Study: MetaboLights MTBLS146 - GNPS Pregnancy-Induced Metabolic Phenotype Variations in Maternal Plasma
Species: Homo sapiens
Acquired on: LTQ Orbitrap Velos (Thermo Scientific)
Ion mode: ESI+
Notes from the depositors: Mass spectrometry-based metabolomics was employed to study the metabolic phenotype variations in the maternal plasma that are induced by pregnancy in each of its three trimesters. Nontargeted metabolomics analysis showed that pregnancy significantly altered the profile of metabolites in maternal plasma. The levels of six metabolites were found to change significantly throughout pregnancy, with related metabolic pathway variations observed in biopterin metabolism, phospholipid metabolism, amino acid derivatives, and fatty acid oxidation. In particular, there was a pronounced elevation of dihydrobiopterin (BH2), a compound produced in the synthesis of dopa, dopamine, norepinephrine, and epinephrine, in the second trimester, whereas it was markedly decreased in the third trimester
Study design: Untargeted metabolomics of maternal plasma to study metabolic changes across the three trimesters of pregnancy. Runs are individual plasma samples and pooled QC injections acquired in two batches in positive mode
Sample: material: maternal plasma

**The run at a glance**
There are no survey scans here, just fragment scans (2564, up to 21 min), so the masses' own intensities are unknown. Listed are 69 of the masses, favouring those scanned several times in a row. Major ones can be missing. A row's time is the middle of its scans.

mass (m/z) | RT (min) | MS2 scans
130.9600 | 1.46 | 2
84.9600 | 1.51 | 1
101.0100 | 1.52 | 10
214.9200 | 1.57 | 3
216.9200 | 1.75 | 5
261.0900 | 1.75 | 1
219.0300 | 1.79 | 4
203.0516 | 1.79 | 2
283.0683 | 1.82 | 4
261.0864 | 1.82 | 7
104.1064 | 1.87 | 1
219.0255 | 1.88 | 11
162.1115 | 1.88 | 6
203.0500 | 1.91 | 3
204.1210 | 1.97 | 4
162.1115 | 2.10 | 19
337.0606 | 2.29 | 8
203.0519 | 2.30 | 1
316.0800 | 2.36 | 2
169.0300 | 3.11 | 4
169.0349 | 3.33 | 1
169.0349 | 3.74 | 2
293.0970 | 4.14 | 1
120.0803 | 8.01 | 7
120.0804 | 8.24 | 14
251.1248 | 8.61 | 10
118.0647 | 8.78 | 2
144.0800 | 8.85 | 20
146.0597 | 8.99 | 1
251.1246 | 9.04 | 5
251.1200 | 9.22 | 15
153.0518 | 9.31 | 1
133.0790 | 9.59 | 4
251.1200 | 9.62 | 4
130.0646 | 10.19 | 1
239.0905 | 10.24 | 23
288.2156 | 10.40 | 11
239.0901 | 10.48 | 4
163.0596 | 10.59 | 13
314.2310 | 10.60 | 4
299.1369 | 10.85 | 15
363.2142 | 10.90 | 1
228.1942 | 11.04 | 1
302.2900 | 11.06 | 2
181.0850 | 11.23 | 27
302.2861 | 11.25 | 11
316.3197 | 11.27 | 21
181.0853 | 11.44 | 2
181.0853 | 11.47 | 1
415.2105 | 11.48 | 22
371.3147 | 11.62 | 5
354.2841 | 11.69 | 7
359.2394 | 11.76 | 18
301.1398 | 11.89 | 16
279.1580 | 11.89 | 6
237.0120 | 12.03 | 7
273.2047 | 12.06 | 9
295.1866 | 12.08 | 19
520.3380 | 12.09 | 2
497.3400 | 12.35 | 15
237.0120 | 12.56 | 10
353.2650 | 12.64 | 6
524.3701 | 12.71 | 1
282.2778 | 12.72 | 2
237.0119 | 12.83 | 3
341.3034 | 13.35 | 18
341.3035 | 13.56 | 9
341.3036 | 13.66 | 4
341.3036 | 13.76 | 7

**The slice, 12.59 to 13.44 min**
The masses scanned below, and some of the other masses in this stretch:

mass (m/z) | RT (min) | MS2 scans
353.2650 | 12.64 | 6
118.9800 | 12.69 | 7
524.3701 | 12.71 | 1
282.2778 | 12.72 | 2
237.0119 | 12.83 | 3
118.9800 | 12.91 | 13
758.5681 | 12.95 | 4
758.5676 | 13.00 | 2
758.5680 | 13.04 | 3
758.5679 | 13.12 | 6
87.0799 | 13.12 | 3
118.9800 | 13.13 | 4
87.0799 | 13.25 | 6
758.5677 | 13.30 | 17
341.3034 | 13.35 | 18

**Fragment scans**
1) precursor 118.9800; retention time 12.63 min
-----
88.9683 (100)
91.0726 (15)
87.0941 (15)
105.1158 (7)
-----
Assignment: Reads as inorganic or metal-containing ion. A better scan would help confirm this. Estimated probability 0.78.

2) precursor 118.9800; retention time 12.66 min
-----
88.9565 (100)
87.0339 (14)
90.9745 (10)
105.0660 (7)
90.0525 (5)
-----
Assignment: Reads as inorganic or metal-containing ion. A better scan would help confirm this. Estimated probability 0.78.

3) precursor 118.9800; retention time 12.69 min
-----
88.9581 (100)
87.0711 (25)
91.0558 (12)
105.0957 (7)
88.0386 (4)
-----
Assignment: Reads as inorganic or metal-containing ion. A better scan would help confirm this. Estimated probability 0.78.

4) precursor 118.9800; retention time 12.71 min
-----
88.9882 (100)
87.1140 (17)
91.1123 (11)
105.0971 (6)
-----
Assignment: Reads as inorganic or metal-containing ion. A better scan would help confirm this. Estimated probability 0.78.

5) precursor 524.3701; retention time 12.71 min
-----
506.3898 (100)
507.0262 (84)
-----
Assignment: Best ion formula, uncertain: C26H55NO7P+. A better scan would help confirm this. Some main peaks are unassigned, so the spectrum may be mixed.

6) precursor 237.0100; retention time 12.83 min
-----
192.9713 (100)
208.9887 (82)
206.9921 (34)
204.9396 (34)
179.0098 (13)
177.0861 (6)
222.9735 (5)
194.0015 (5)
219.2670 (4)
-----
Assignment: Reads as inorganic or metal-containing ion. A better scan would help confirm this. Estimated probability 0.74.

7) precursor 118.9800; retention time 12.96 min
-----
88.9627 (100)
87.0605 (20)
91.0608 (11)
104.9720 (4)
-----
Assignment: Reads as inorganic or metal-containing ion. A better scan would help confirm this. Estimated probability 0.78.

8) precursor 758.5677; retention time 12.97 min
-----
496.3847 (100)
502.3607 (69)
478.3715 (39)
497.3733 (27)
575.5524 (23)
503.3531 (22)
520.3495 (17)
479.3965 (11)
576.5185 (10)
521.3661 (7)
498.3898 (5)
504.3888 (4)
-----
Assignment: Best ion formula, uncertain: C42H81NO8P+. A better scan would help confirm this. Estimated probability 0.82.
Peaks: 497.3733: C29H54O4P+; 502.3607: C27H53NO5P+; 575.5524: C35H76O3P+ loss of C7H5NO5

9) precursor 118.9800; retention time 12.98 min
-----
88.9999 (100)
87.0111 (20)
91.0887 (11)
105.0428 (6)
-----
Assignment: Reads as inorganic or metal-containing ion. A better scan would help confirm this. Estimated probability 0.78.

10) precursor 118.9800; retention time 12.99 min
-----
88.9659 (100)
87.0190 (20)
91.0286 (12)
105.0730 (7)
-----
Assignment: Reads as inorganic or metal-containing ion. A better scan would help confirm this. Estimated probability 0.78.

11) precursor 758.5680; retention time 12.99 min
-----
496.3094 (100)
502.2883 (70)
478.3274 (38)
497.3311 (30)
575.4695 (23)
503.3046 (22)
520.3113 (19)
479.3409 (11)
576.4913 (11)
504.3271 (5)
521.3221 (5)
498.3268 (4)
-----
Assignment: Best ion formula, uncertain: C42H81NO8P+. A better scan would help confirm this. Estimated probability 0.78.
Peaks: 478.3274: C24H49NO6P+; 502.2883: C25H45NO7P+; 521.3221: C26H50O8P+; 575.4695: C36H63O5+

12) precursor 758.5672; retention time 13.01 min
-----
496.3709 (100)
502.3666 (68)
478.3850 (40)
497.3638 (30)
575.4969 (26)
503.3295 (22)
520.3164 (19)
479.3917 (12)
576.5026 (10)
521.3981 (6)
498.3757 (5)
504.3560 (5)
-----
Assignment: Best ion formula, uncertain: C42H81NO8P+. Estimated probability 0.64.
Peaks: 502.3666: C27H53NO5P+; 521.3981: C28H58O6P+

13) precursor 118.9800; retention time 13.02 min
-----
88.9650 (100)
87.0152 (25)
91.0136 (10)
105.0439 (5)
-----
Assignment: Reads as inorganic or metal-containing ion. A better scan would help confirm this. Estimated probability 0.78.

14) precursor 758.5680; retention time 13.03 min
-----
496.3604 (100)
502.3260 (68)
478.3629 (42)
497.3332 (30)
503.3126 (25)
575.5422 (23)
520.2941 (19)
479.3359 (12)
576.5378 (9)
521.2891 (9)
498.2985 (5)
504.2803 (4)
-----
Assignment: Best ion formula, uncertain: C42H81NO8P+. A better scan would help confirm this.

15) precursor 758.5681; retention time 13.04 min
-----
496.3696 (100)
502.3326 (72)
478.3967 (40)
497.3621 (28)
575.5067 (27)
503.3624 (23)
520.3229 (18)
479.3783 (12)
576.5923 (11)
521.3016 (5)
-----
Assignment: Best ion formula, uncertain: C42H81NO8P+. A better scan would help confirm this. Estimated probability 0.86.
Peaks: 497.3621: C25H54O7P+; 575.5067: C37H67O4+ loss of C5H14NO4P

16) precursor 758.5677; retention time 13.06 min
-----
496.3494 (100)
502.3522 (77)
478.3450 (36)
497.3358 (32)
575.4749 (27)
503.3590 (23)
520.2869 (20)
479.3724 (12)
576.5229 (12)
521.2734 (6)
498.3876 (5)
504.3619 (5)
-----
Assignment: Best ion formula, uncertain: C42H81NO8P+. A better scan would help confirm this. Estimated probability 0.75.
Peaks: 479.3724: C29H51O5+; 497.3358: C28H50O5P+; 498.3876: C25H57NO6P+; 502.3522: C23H53NO8P+

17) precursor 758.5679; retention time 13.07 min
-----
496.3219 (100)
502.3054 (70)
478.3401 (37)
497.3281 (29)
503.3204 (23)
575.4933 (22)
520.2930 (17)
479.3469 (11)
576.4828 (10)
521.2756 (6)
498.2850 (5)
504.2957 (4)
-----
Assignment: Best ion formula, uncertain: C42H81NO8P+. A better scan would help confirm this.

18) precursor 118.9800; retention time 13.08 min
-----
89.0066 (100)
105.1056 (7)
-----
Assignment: Reads as inorganic or metal-containing ion. A better scan would help confirm this. Estimated probability 0.78.

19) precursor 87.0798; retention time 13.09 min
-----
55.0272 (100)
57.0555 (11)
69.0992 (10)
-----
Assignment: Best ion formula, uncertain: C5H11O+. A better scan would help confirm this. Some main peaks are unassigned, so the spectrum may be mixed.

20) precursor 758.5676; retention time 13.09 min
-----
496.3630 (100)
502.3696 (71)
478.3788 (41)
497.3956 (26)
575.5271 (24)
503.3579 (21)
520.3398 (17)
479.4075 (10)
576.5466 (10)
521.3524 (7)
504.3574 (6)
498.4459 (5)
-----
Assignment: Ion formula C42H81NO8P+; adduct and structure open. A better scan would help confirm this. Estimated probability 0.92.
Peaks: 479.4075: C30H55O4+; 497.3956: C26H58O6P+; 520.3398: C26H51NO7P+

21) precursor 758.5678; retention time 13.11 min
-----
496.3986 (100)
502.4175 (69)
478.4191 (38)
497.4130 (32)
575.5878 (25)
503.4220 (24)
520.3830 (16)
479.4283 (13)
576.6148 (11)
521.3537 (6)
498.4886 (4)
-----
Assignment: Best ion formula, uncertain: C42H81NO8P+. A better scan would help confirm this. Estimated probability 0.79.
Peaks: 496.3986: C29H54NO5+; 497.4130: C30H58O3P+; 498.4886: C31H64NO3+

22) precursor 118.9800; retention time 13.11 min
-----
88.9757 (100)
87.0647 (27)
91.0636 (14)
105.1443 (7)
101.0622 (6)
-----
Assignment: Reads as inorganic or metal-containing ion. A better scan would help confirm this. Estimated probability 0.78.

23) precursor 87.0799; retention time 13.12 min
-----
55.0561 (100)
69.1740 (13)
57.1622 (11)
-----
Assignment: Best ion formula, uncertain: C5H11O+. Some main peaks are unassigned, so the spectrum may be mixed.

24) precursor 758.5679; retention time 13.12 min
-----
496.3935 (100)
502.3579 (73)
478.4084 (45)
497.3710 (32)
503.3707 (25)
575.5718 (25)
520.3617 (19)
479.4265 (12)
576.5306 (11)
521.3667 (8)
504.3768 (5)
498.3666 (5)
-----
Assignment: Tentatively the lipid PC 34:2 (C42H80NO8P, [M+H]+). A better scan would help confirm this. Estimated probability 0.56.
Peaks: 496.3935: C29H55NO3P+

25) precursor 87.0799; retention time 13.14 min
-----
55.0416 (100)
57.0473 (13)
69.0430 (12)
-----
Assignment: Best ion formula, uncertain: C5H11O+. A better scan would help confirm this. Some main peaks are unassigned, so the spectrum may be mixed.

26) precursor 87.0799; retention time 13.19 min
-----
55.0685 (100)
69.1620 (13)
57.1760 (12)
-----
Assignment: Ion formula C5H11O+; adduct and structure open. A better scan would help confirm this. Some main peaks are unassigned, so the spectrum may be mixed.

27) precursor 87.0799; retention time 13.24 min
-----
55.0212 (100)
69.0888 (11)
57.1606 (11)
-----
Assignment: Best ion formula, uncertain: C5H11O+. Some main peaks are unassigned, so the spectrum may be mixed.

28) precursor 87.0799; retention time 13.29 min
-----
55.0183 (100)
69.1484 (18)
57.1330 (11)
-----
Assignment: Best ion formula, uncertain: C5H11O+. A better scan would help confirm this. Some main peaks are unassigned, so the spectrum may be mixed.

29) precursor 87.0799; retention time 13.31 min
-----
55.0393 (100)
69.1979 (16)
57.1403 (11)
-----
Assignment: Best ion formula, uncertain: C5H11O+. A better scan would help confirm this. Some main peaks are unassigned, so the spectrum may be mixed.

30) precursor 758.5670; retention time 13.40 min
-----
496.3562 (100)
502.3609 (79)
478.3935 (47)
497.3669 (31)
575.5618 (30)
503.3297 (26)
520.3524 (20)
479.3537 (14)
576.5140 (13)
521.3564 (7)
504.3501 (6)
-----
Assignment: Tentatively the lipid PC 34:2 (C42H80NO8P, [M+H]+). A better scan would help confirm this. Estimated probability 0.56.
Peaks: 496.3562: C28H51NO4P+; 502.3609: C27H53NO5P+

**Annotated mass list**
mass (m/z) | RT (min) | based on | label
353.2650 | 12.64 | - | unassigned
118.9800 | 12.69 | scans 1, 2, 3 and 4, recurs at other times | probably an inorganic or metal-containing ion (perhaps background, or a peak's tail)
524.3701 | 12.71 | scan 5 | tentatively C26H55NO7P+ (the spectrum may be mixed)
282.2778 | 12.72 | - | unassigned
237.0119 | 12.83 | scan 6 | probably an inorganic or metal-containing ion
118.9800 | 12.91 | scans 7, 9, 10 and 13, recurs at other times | probably an inorganic or metal-containing ion (perhaps background, or a peak's tail)
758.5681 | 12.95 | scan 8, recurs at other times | tentatively C42H81NO8P+ (perhaps background, or a peak's tail)
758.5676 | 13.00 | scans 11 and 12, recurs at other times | tentatively C42H81NO8P+ (perhaps background, or a peak's tail)
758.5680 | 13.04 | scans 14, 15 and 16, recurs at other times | tentatively C42H81NO8P+ (perhaps background, or a peak's tail)
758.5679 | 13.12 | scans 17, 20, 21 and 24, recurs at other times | tentatively PC 34:2, C42H80NO8P [M+H]+ (perhaps background, or a peak's tail)
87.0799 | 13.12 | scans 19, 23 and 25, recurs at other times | tentatively C5H11O+ (the spectrum may be mixed) (perhaps background, or a peak's tail)
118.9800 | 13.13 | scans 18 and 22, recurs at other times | probably an inorganic or metal-containing ion (perhaps background, or a peak's tail)
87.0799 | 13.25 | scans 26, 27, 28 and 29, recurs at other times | probably C5H11O+ (the spectrum may be mixed) (perhaps background, or a peak's tail)
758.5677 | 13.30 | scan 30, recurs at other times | tentatively PC 34:2, C42H80NO8P [M+H]+ (perhaps background, or a peak's tail)
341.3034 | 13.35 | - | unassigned